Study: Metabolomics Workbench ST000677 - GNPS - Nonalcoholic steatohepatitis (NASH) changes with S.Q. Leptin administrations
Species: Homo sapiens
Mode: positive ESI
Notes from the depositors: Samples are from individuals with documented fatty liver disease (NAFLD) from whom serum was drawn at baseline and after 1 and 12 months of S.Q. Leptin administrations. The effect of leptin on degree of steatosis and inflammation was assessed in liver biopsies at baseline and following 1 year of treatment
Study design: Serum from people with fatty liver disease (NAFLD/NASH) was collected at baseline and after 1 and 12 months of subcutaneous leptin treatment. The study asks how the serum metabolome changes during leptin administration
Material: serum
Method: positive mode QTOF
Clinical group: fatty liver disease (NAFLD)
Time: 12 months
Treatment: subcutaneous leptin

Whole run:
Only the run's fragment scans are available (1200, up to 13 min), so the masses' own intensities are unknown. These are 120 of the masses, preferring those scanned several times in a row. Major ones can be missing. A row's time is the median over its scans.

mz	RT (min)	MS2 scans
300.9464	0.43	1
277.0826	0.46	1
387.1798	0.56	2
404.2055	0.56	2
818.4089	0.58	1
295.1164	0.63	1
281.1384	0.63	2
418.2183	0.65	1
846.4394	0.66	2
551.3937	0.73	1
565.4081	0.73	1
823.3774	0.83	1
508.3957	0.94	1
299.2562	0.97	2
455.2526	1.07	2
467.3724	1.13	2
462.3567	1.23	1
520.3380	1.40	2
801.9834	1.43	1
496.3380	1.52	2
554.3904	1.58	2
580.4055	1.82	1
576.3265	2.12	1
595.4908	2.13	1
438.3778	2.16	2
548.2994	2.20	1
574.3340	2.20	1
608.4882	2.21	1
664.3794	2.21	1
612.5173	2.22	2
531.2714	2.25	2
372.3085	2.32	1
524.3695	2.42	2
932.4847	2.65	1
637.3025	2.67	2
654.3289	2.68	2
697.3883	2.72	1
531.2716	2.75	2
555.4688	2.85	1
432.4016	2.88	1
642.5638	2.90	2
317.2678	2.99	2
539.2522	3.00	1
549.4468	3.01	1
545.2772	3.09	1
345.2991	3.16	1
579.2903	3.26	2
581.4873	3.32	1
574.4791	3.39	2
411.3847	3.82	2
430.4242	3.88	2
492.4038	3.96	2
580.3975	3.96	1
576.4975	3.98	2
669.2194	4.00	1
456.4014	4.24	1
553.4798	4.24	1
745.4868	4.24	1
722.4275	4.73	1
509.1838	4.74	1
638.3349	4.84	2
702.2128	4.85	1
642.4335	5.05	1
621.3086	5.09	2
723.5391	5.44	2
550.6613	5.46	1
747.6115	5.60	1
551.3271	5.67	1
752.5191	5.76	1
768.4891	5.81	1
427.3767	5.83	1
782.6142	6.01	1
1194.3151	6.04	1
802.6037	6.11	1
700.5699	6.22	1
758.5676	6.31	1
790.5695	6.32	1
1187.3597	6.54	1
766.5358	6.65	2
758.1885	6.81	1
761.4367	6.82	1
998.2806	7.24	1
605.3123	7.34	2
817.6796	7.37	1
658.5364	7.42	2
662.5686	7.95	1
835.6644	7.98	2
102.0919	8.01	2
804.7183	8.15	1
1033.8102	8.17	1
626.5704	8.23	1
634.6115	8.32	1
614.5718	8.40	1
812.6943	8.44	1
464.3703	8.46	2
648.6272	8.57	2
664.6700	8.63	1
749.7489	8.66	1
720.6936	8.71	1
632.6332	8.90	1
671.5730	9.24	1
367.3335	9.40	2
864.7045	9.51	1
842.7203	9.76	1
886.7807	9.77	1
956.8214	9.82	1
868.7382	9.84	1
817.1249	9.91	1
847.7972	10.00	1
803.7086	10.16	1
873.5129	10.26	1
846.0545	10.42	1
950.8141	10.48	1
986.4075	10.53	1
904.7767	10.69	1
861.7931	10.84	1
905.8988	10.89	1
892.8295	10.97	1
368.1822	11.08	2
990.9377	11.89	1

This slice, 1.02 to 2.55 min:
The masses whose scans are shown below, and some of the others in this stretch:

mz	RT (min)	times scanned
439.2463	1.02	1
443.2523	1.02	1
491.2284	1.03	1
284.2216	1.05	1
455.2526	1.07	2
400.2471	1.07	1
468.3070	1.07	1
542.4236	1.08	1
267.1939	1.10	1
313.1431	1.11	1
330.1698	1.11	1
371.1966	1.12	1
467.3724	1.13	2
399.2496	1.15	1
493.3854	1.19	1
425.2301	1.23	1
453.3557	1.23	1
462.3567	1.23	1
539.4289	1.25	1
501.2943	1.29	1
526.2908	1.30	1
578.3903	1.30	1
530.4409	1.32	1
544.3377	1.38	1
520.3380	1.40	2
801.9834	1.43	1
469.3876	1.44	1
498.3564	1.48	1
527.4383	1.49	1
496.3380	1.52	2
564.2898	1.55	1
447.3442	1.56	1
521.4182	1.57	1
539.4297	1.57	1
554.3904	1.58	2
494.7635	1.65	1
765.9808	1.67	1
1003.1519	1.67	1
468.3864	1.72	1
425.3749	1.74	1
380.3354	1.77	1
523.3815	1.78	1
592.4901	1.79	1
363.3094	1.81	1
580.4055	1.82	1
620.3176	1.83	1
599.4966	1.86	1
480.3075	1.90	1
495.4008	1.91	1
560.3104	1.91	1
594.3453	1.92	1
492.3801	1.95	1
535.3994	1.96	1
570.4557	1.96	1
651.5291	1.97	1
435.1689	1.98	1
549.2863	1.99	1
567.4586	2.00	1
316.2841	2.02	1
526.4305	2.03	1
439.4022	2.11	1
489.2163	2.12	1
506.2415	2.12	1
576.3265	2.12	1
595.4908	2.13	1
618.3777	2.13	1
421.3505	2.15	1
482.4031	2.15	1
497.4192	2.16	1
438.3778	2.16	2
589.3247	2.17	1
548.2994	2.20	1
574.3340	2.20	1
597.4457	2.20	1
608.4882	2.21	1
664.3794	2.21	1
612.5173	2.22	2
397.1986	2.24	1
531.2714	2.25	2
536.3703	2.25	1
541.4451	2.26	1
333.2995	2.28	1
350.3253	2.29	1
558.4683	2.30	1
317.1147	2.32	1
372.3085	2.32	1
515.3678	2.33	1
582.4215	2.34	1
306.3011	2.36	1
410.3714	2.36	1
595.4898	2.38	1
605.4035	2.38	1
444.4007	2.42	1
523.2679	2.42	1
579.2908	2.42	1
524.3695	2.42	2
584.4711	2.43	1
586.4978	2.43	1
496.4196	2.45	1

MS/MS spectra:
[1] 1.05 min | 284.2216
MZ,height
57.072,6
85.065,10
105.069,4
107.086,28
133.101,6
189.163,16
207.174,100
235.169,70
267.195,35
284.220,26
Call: The ion is C16H30NO3+. Likely class: Prenol lipids.
Peak formulas, by exact mass: m/z 85.065 C5H9O+ loss of C11H21NO2 | m/z 105.069 C8H9+ | m/z 107.086 C8H11+ loss of C8H19NO3 | m/z 133.101 C10H13+ | m/z 189.163 C14H21+ | m/z 207.174 C14H23O+ loss of C2H7NO2 | m/z 235.169 C15H23O2+ | m/z 267.195 C16H27O3+ loss of NH3 | m/z 284.220 C16H30NO3+ precursor

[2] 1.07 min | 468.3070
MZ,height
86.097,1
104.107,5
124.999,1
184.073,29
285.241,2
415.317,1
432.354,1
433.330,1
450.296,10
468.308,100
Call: Lipid: LPC 14:0 (C22H46NO7P, [M+H]+). Branching and the place of the chain on the backbone are not determined.
Peak formulas, by exact mass: m/z 104.107 C5H14NO+ | m/z 124.999 C2H6O4P+ | m/z 184.073 C5H15NO4P+ | m/z 285.241 C17H33O3+ loss of C5H14NO4P | m/z 450.296 C22H45NO6P+ loss of H2O | m/z 468.308 C22H47NO7P+ precursor

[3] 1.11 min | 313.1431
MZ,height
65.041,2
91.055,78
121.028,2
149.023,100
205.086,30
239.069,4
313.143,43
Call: The ion is C19H21O4+. Likely class: Benzene and substituted derivatives.
Peak formulas, by exact mass: m/z 91.055 C7H7+ | m/z 149.023 C8H5O3+ loss of C11H16O | m/z 205.086 C12H13O3+ loss of C7H8O | m/z 313.143 C19H21O4+ precursor

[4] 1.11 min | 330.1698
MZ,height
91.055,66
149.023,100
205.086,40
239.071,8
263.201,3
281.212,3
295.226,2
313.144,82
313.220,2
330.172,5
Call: [M+NH4]+ of C19H20O4: Benzyl butyl phthalate, CCCCOC(=O)c1ccccc1C(=O)OCc1ccccc1, or an isomer much like it.
Peak formulas, by exact mass: m/z 91.055 C7H7+ | m/z 149.023 C8H5O3+ loss of C11H19NO | m/z 205.086 C12H13O3+ loss of C7H11NO | m/z 313.144 C19H21O4+ loss of NH3 | m/z 330.172 C19H24NO4+ precursor

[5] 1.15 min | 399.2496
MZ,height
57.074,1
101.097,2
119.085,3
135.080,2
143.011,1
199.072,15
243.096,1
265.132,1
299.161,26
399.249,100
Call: Level 3: C18H39O7P | [M+H]+ | Tri(butoxyethyl)phosphate or isomer | CCCCOCCOP(=O)(OCCOCCCC)OCCOCCCC Alternative with the same formula: CCCCOC(C)OP(=O)(OC(C)OCCCC)OC(C)OCCCC.
Peak formulas, by exact mass: m/z 101.097 C6H13O+ | m/z 143.011 C2H8O5P+ | m/z 199.072 C6H16O5P+ | m/z 299.161 C12H28O6P+ loss of C6H12O | m/z 399.249 C18H40O7P+ precursor

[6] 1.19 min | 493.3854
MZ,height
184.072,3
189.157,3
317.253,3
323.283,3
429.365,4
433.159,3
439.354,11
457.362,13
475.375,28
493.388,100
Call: Best ion formula, uncertain: C30H53O5+. A better scan would help confirm this.
Peak formulas, by exact mass: m/z 439.354 C30H47O2+ loss of 3 H2O | m/z 475.375 C30H51O4+ loss of H2O | m/z 493.388 C30H53O5+ precursor

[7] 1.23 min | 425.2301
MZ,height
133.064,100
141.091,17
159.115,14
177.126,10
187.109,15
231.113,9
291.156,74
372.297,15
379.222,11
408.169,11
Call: Low-mass fragments fit 141.091 C8H13O2+. No confident formula. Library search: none.

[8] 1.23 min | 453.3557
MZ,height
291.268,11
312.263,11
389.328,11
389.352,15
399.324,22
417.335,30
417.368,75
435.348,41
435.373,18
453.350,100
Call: Best ion formula, uncertain: C27H49O5+.

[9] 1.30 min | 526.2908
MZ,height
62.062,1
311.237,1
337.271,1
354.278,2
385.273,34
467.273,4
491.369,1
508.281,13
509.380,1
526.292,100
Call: LPE 22:6, C27H44NO7P, [M+H]+; lysophosphatidylethanolamine by its class-specific fragments. Double-bond position and branching are not determined.
Peak formulas, by exact mass: m/z 385.273 C25H37O3+ loss of C2H8NO4P | m/z 508.281 C27H43NO6P+ loss of H2O | m/z 526.292 C27H45NO7P+ precursor

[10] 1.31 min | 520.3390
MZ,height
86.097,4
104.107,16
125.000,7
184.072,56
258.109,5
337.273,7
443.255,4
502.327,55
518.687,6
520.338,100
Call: Lipid: LPC 18:2 (C26H50NO7P, [M+H]+). The chain is known only by its carbons and double bonds.
Peak formulas, by exact mass: m/z 86.097 C5H12N+ | m/z 104.107 C5H14NO+ | m/z 125.000 C2H6O4P+ | m/z 184.072 C5H15NO4P+ | m/z 258.109 C8H21NO6P+ | m/z 337.273 C21H37O3+ loss of C5H14NO4P | m/z 443.255 C23H40O6P+ | m/z 502.327 C26H49NO6P+ loss of H2O | m/z 520.338 C26H51NO7P+ precursor

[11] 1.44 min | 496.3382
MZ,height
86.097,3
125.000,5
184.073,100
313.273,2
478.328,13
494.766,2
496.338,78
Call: The ion is C24H51NO7P+.
Peak formulas, by exact mass: m/z 125.000 C2H6O4P+ | m/z 184.073 C5H15NO4P+ | m/z 478.328 C24H49NO6P+ loss of H2O | m/z 496.338 C24H51NO7P+ precursor

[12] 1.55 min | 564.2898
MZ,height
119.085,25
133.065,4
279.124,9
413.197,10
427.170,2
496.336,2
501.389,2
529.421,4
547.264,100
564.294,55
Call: Neutral losses: NH3 to 547.264. Low-mass fragments fit 119.085 C9H11+. Formula candidates: C28H42N3O9+, score 0.44. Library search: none.

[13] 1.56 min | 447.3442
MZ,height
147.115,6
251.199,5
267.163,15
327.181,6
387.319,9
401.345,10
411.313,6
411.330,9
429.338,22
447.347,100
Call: Best ion formula, uncertain: C28H47O4+.

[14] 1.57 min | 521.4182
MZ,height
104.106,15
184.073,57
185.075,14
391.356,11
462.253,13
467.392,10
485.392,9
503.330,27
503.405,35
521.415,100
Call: Neutral losses: H2O to 503.405. Low-mass fragments fit 104.106 C5H14NO+. Often a marker: 104.106 (choline); isomers are possible. No confident formula. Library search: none.

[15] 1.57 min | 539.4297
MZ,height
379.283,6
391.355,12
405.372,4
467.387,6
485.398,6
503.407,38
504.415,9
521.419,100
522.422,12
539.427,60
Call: Best ion formula, uncertain: C32H59O6+.
Peak formulas, by exact mass: m/z 379.283 C23H39O4+ loss of C9H20O2 | m/z 391.355 C26H47O2+ loss of C6H12O4 | m/z 405.372 C27H49O2+ loss of C5H10O4 | m/z 467.387 C32H51O2+ | m/z 485.398 C32H53O3+ loss of 3 H2O | m/z 503.407 C32H55O4+ loss of 2 H2O | m/z 521.419 C32H57O5+ loss of H2O | m/z 539.427 C32H59O6+ precursor

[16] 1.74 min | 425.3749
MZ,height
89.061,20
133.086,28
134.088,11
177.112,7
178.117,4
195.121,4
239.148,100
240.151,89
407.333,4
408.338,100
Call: Low-mass fragments fit 133.086 C6H13O3+, 89.061 C4H9O2+. Often a marker: 133.086 (polyethylene glycol unit), 89.061 (polyethylene glycol unit); isomers are possible. No confident formula. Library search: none.

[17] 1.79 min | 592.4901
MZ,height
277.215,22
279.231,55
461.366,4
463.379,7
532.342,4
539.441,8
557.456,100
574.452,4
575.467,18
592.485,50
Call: Best ion formula, uncertain: C36H66NO5+. A better scan would help confirm this.
Peak formulas, by exact mass: m/z 277.215 C18H29O2+ | m/z 279.231 C18H31O2+ | m/z 463.379 C29H51O4+ loss of C7H15NO | m/z 539.441 C36H59O3+ loss of 2 H2O + NH3 | m/z 557.456 C36H61O4+ loss of H2O + NH3 | m/z 575.467 C36H63O5+ loss of NH3

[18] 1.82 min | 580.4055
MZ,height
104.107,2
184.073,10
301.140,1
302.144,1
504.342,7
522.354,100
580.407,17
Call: No confident formula. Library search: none.

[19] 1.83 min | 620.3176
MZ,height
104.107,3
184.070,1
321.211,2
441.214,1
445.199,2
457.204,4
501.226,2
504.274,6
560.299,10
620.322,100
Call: Neutral losses: C2H4O2 to 560.299. Low-mass fragments fit 104.107 C5H14NO+. Often a marker: 104.107 (choline); isomers are possible. No confident formula. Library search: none.

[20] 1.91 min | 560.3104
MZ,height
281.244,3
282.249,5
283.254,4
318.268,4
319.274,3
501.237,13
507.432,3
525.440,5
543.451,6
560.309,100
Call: Likely the lipid LPC 18:1 (C26H52NO7P, [M+K]+).
Peak formulas, by exact mass: m/z 501.237 C23H43KO7P+ loss of C3H9N | m/z 560.309 C26H52KNO7P+ precursor

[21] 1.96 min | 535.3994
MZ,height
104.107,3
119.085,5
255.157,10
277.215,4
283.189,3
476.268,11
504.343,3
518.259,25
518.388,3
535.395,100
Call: Low-mass fragments fit 119.085 C9H11+, 104.107 C5H14NO+. No confident formula. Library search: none.

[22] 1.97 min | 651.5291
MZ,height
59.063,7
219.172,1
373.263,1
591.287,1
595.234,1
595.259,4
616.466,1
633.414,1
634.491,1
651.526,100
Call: The ion is C38H71N2O6+. This ion alone may not settle the call.

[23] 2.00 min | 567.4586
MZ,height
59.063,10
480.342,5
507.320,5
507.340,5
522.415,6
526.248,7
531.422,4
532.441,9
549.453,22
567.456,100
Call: Best ion formula, uncertain: C29H63N2O8+. This ion alone may not settle the call.

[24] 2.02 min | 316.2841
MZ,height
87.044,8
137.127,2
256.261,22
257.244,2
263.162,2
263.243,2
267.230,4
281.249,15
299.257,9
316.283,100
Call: The ion is C18H38NO3+.

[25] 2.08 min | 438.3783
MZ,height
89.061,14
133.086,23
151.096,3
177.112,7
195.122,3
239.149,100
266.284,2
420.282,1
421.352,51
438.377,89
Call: Ion C23H52NO6+, likely [M+NH4]+ of C23H48O6; structure open. Likely class: Organooxygen compounds.
Peak formulas, by exact mass: m/z 239.149 C10H23O6+ loss of C13H29N | m/z 421.352 C23H49O6+ loss of NH3 | m/z 438.377 C23H52NO6+ precursor
Ranked candidates for C23H48O6 [M+NH4]+: 2-[2-[2-[2-(2-tridecoxyethoxy)ethoxy]ethoxy]ethoxy]ethanol, CCCCCCCCCCCCCOCCOCCOCCOCCOCCO (0.20) | CCCCCCCCCCCC(C)OCCOCCOCCOCCOCCO (in silico) (0.08) | CC(C)CC(C)CCCC(C)CCOCCOCCOCCOCCOCCO (0.03) | not listed (0.69)

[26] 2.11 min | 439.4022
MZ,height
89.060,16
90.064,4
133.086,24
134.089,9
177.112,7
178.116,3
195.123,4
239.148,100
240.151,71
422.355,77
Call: Low-mass fragments fit 133.086 C6H13O3+, 89.060 C4H9O2+. Often a marker: 133.086 (polyethylene glycol unit), 89.060 (polyethylene glycol unit); isomers are possible. No confident formula. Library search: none.

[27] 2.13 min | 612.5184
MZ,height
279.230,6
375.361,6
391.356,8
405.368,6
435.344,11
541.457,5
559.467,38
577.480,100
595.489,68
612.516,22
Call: Ion C36H70NO6+, likely [M+NH4]+ of C36H66O6; structure open.
Peak formulas, by exact mass: m/z 279.230 C18H31O2+ | m/z 375.361 C26H47O+ | m/z 391.356 C26H47O2+ | m/z 541.457 C36H61O3+ | m/z 559.467 C36H63O4+ loss of 2 H2O + NH3 | m/z 577.480 C36H65O5+ loss of H2O + NH3 | m/z 595.489 C36H67O6+ loss of NH3 | m/z 612.516 C36H70NO6+ precursor

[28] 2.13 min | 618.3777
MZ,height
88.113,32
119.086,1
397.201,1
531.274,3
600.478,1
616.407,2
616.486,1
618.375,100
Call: Low-mass fragments fit 88.113 C5H14N+. Formula candidates: C38H52NO6+, score 0.19. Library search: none.

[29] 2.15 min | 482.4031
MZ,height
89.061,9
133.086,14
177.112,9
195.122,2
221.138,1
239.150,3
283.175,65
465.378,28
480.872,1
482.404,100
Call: Ion C25H56NO7+, likely [M+NH4]+ of C25H52O7; structure open. Likely class: Organooxygen compounds.
Peak formulas, by exact mass: m/z 283.175 C12H27O7+ loss of C13H29N | m/z 465.378 C25H53O7+ loss of NH3 | m/z 482.404 C25H56NO7+ precursor
Ranked candidates for C25H52O7 [M+NH4]+: CCCCCCCCCCCCCOCCOCCOCCOCCOCCOCCO (0.22) | CCCCCCCCCCCC(C)OCCOCCOCCOCCOCCOCCO (in silico) (0.10) | not listed (0.68)

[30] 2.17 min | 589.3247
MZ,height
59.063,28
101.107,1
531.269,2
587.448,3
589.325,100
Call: Best ion formula, uncertain: C35H45N2O6+. This ion alone may not settle the call.

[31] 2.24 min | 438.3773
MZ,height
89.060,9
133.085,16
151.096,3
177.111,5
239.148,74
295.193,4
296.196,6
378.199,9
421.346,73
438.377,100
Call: Best ion formula, uncertain: C23H52NO6+. This spectrum alone may not be enough to confirm it.
Peak formulas, by exact mass: m/z 151.096 C6H15O4+ | m/z 239.148 C10H23O6+ loss of C13H29N | m/z 438.377 C23H52NO6+ precursor
Ranked candidates for C23H48O6 [M+NH4]+: 2-[2-[2-[2-(2-tridecoxyethoxy)ethoxy]ethoxy]ethoxy]ethanol, CCCCCCCCCCCCCOCCOCCOCCOCCOCCO (0.17) | not listed (0.83)

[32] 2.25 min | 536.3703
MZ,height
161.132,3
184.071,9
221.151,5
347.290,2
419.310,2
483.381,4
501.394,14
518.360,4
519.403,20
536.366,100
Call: Neutral losses: H2O to 518.360. Low-mass fragments fit 161.132 C12H17+. No confident formula. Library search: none.

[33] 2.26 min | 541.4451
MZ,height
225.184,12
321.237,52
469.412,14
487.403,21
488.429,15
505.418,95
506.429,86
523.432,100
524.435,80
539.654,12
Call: Best ion formula, uncertain: C32H61O6+.

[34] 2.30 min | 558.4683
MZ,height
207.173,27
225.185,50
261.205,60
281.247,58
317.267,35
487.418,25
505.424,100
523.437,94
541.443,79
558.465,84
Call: Neutral losses: NH3 to 541.443. Formula candidates: C32H64NO6+, score 0.62. If right, neutral C32H60O6, [M+NH4]+. If C32H64NO6+: assigned product ions: 541.443 C32H61O6+, 523.437 C32H59O5+, 505.424 C32H57O4+, 317.267 C18H37O4+, 281.247 C18H33O2+, 261.205 C14H29O4+, 225.185 C14H25O2+, 207.173 C14H23O+. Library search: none.

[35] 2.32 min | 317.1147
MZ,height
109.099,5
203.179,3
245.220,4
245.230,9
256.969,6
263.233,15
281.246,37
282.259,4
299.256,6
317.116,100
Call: No confident formula. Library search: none.

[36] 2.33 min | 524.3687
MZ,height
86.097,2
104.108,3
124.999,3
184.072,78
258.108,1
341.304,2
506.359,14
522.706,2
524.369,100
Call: LPC 18:0, C26H54NO7P, [M+H]+; lysophosphatidylcholine by its class-specific fragments.
Peak formulas, by exact mass: m/z 184.072 C5H15NO4P+ | m/z 506.359 C26H53NO6P+ loss of H2O | m/z 524.369 C26H55NO7P+ precursor

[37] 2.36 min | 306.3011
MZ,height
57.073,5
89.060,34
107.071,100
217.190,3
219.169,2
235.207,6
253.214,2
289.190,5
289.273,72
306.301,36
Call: Ion C17H40NO3+, likely [M+NH4]+ of C17H36O3; structure open. Likely class: Organooxygen compounds.
Peak formulas, by exact mass: m/z 107.071 C4H11O3+ loss of C13H29N | m/z 289.273 C17H37O3+ loss of NH3 | m/z 306.301 C17H40NO3+ precursor
Ranked candidates for C17H36O3 [M+NH4]+: 2-(2-tridecoxyethoxy)ethanol, CCCCCCCCCCCCCOCCOCCO (0.44) | 2-[2-(11-methyldodecoxy)ethoxy]ethanol, CC(C)CCCCCCCCCCOCCOCCO (0.03) | not listed (0.53)

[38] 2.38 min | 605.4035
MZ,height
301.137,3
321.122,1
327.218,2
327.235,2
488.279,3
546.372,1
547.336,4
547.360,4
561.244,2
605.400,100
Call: Best ion formula, uncertain: C30H62KO9+. This ion alone may not settle the call.

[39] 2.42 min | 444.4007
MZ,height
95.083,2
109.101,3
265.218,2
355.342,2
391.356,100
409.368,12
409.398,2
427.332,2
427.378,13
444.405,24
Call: Ion C26H54NO4+, likely [M+NH4]+ of C26H50O4; structure open. Likely class: Fatty Acyls.
Peak formulas, by exact mass: m/z 391.356 C26H47O2+ loss of 2 H2O + NH3 | m/z 409.368 C26H49O3+ loss of H2O + NH3 | m/z 427.378 C26H51O4+ loss of NH3 | m/z 444.405 C26H54NO4+ precursor

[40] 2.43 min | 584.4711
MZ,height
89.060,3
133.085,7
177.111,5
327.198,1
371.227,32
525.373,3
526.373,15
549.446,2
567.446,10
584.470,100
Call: [M+NH4]+ of C30H62O9; a weak lead is CCCCCCCCCCCCCCOCCOCCOCCOCCOCCOCCOCCOCCO or something close to it.
Peak formulas, by exact mass: m/z 89.060 C4H9O2+ | m/z 133.085 C6H13O3+ | m/z 177.111 C8H17O4+ | m/z 371.227 C16H35O9+ | m/z 567.446 C30H63O9+ loss of NH3 | m/z 584.470 C30H66NO9+ precursor
Ranked candidates for C30H62O9 [M+NH4]+: CCCCCCCCCCCCCCOCCOCCOCCOCCOCCOCCOCCOCCO (0.39) | CCCCCCCCCCCCC(C)OCCOCCOCCOCCOCCOCCOCCOCCO (in silico) (0.05) | not listed (0.56)

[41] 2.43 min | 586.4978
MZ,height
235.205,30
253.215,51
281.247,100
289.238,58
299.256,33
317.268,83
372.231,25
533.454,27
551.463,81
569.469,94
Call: Neutral losses: NH3 to 569.469, H2O + NH3 to 551.463. No confident formula. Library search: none.

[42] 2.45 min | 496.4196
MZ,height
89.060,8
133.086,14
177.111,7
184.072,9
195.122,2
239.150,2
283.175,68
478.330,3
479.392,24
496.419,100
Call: Ion C26H58NO7+, likely [M+NH4]+ of C26H54O7; structure open.
Peak formulas, by exact mass: m/z 283.175 C12H27O7+ | m/z 479.392 C26H55O7+ loss of NH3 | m/z 496.419 C26H58NO7+ precursor
Ranked candidates for C26H54O7 [M+NH4]+: 3,6,9,12,15,18-Hexaoxadotriacontan-1-ol, CCCCCCCCCCCCCCOCCOCCOCCOCCOCCOCCO (0.48) | CCCCCCCCCCCCC(C)OCCOCCOCCOCCOCCOCCO (in silico) (0.05) | not listed (0.47)

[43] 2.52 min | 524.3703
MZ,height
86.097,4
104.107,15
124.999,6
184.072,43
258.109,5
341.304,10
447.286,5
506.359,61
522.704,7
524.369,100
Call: [M+H]+ of LPC 18:0, C26H54NO7P (rule-based lipid annotation). Branching and the place of the chain on the backbone are not determined.
Peak formulas, by exact mass: m/z 86.097 C5H12N+ | m/z 104.107 C5H14NO+ | m/z 124.999 C2H6O4P+ | m/z 184.072 C5H15NO4P+ | m/z 258.109 C8H21NO6P+ | m/z 341.304 C21H41O3+ loss of C5H14NO4P | m/z 447.286 C23H44O6P+ | m/z 506.359 C26H53NO6P+ loss of H2O | m/z 524.369 C26H55NO7P+ precursor

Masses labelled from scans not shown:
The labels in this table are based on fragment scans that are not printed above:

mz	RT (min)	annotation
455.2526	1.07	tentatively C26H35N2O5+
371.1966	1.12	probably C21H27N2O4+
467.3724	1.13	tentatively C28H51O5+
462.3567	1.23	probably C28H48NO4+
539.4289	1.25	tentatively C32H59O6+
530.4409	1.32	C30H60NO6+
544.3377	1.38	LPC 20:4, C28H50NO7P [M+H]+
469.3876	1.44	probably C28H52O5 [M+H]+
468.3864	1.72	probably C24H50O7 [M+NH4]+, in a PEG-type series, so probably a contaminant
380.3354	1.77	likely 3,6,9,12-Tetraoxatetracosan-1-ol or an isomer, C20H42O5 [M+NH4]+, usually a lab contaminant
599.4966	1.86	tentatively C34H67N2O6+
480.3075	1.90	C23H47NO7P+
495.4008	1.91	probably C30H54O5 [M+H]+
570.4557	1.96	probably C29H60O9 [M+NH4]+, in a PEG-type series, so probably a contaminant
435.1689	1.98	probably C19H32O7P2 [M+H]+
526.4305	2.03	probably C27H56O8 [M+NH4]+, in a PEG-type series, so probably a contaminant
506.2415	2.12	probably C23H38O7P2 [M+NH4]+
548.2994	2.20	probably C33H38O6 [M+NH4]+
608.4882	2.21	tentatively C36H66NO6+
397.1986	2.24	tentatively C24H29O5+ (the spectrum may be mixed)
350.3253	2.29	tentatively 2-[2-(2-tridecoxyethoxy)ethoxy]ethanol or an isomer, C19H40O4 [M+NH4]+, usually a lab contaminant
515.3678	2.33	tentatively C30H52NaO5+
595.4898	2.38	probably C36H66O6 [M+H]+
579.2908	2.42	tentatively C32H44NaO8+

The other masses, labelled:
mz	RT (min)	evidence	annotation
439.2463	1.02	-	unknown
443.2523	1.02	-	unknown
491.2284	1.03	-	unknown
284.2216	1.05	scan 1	C16H30NO3+
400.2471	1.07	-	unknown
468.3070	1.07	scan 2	LPC 14:0, C22H46NO7P [M+H]+
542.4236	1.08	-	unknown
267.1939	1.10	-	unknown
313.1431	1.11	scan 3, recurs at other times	C19H21O4+ (perhaps background, or a peak's tail)
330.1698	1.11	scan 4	Benzyl butyl phthalate or an isomer, C19H20O4 [M+NH4]+, usually a lab contaminant
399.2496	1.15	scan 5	tentatively Tri(butoxyethyl)phosphate or an isomer, C18H39O7P [M+H]+, usually a lab contaminant
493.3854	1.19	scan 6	tentatively C30H53O5+
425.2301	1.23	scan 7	unknown
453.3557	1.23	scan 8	tentatively C27H49O5+
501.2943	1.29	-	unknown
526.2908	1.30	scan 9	LPE 22:6, C27H44NO7P [M+H]+
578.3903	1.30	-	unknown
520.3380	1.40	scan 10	LPC 18:2, C26H50NO7P [M+H]+
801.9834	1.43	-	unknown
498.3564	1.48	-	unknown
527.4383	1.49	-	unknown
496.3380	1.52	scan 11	C24H51NO7P+
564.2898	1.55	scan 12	unknown
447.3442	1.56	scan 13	tentatively C28H47O4+
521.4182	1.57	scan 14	unknown
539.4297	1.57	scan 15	tentatively C32H59O6+
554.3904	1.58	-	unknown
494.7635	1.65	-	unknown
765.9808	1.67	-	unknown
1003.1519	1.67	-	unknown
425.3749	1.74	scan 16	unknown
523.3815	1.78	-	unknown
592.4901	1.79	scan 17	tentatively C36H66NO5+
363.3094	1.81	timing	probably [M+H]+ of the molecule that gives 380.3354 (likely 3,6,9,12-Tetraoxatetracosan-1-ol or an isomer), usually a lab contaminant
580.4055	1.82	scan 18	unknown
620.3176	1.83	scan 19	unknown
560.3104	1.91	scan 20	likely LPC 18:1, C26H52NO7P [M+K]+
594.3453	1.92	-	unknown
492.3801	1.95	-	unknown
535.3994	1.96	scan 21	unknown
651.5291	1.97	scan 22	probably C38H71N2O6+
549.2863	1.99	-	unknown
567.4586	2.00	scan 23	tentatively C29H63N2O8+
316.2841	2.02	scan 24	probably C18H38NO3+
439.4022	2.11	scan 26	unknown
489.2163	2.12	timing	probably [M+H]+ of the molecule that gives 506.2415 (C23H38O7P2)
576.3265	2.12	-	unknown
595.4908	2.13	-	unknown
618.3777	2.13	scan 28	unknown
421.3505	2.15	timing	probably [M+H]+ of the molecule that gives 438.3778 (C23H48O6), in a PEG-type series, so probably a contaminant
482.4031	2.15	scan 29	probably C25H52O7 [M+NH4]+, in a PEG-type series, so probably a contaminant
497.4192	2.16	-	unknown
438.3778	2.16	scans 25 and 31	probably C23H48O6 [M+NH4]+, in a PEG-type series, so probably a contaminant
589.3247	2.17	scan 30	tentatively C35H45N2O6+
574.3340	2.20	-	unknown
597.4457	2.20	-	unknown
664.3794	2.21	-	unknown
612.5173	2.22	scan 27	probably C36H66O6 [M+NH4]+
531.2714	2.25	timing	probably [M+H]+ of the molecule that gives 548.2994 (C33H38O6)
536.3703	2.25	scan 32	unknown
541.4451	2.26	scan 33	tentatively C32H61O6+
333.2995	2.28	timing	probably [M+H]+ of the molecule that gives 350.3253 (tentatively 2-[2-(2-tridecoxyethoxy)ethoxy]ethanol or an isomer), usually a lab contaminant
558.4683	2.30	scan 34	unknown
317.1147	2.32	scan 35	unknown
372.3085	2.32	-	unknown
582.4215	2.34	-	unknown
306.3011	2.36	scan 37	probably C17H36O3 [M+NH4]+, in a PEG-type series, so probably a contaminant
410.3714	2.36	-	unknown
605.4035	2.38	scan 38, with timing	probably [M+K]+ of the molecule that gives 584.4711 (tentatively CCCCCCCCCCCCCCOCCOCCOCCOCCOCCOCCOCCOCCO or an isomer), usually a lab contaminant
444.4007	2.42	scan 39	probably C26H50O4 [M+NH4]+
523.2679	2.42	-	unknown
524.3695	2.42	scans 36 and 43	LPC 18:0, C26H54NO7P [M+H]+
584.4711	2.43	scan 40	tentatively CCCCCCCCCCCCCCOCCOCCOCCOCCOCCOCCOCCOCCO or an isomer, C30H62O9 [M+NH4]+, usually a lab contaminant
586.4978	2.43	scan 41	unknown
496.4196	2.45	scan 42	probably C26H54O7 [M+NH4]+, in a PEG-type series, so probably a contaminant

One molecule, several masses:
- At 1.77 min, 2 masses probably come from one molecule, likely 3,6,9,12-Tetraoxatetracosan-1-ol or an isomer (C20H42O5), usually a lab contaminant: 380.3354 [M+NH4]+ and 363.3094 [M+H]+.
- At 2.12 min, 2 masses probably come from one molecule, C23H38O7P2: 506.2415 [M+NH4]+ and 489.2163 [M+H]+.
- At 2.16 min, 2 masses probably come from one molecule, C23H48O6, in a PEG-type series, so probably a contaminant: 438.3778 [M+NH4]+ and 421.3505 [M+H]+.
- At 2.20 min, 2 masses probably come from one molecule, C33H38O6: 548.2994 [M+NH4]+ and 531.2714 [M+H]+.
- At 2.29 min, 2 masses probably come from one molecule, tentatively 2-[2-(2-tridecoxyethoxy)ethoxy]ethanol or an isomer (C19H40O4), usually a lab contaminant: 350.3253 [M+NH4]+ and 333.2995 [M+H]+.
- At 2.43 min, 2 masses probably come from one molecule, tentatively CCCCCCCCCCCCCCOCCOCCOCCOCCOCCOCCOCCOCCO or an isomer (C30H62O9), usually a lab contaminant: 584.4711 [M+NH4]+ and 605.4035 [M+K]+.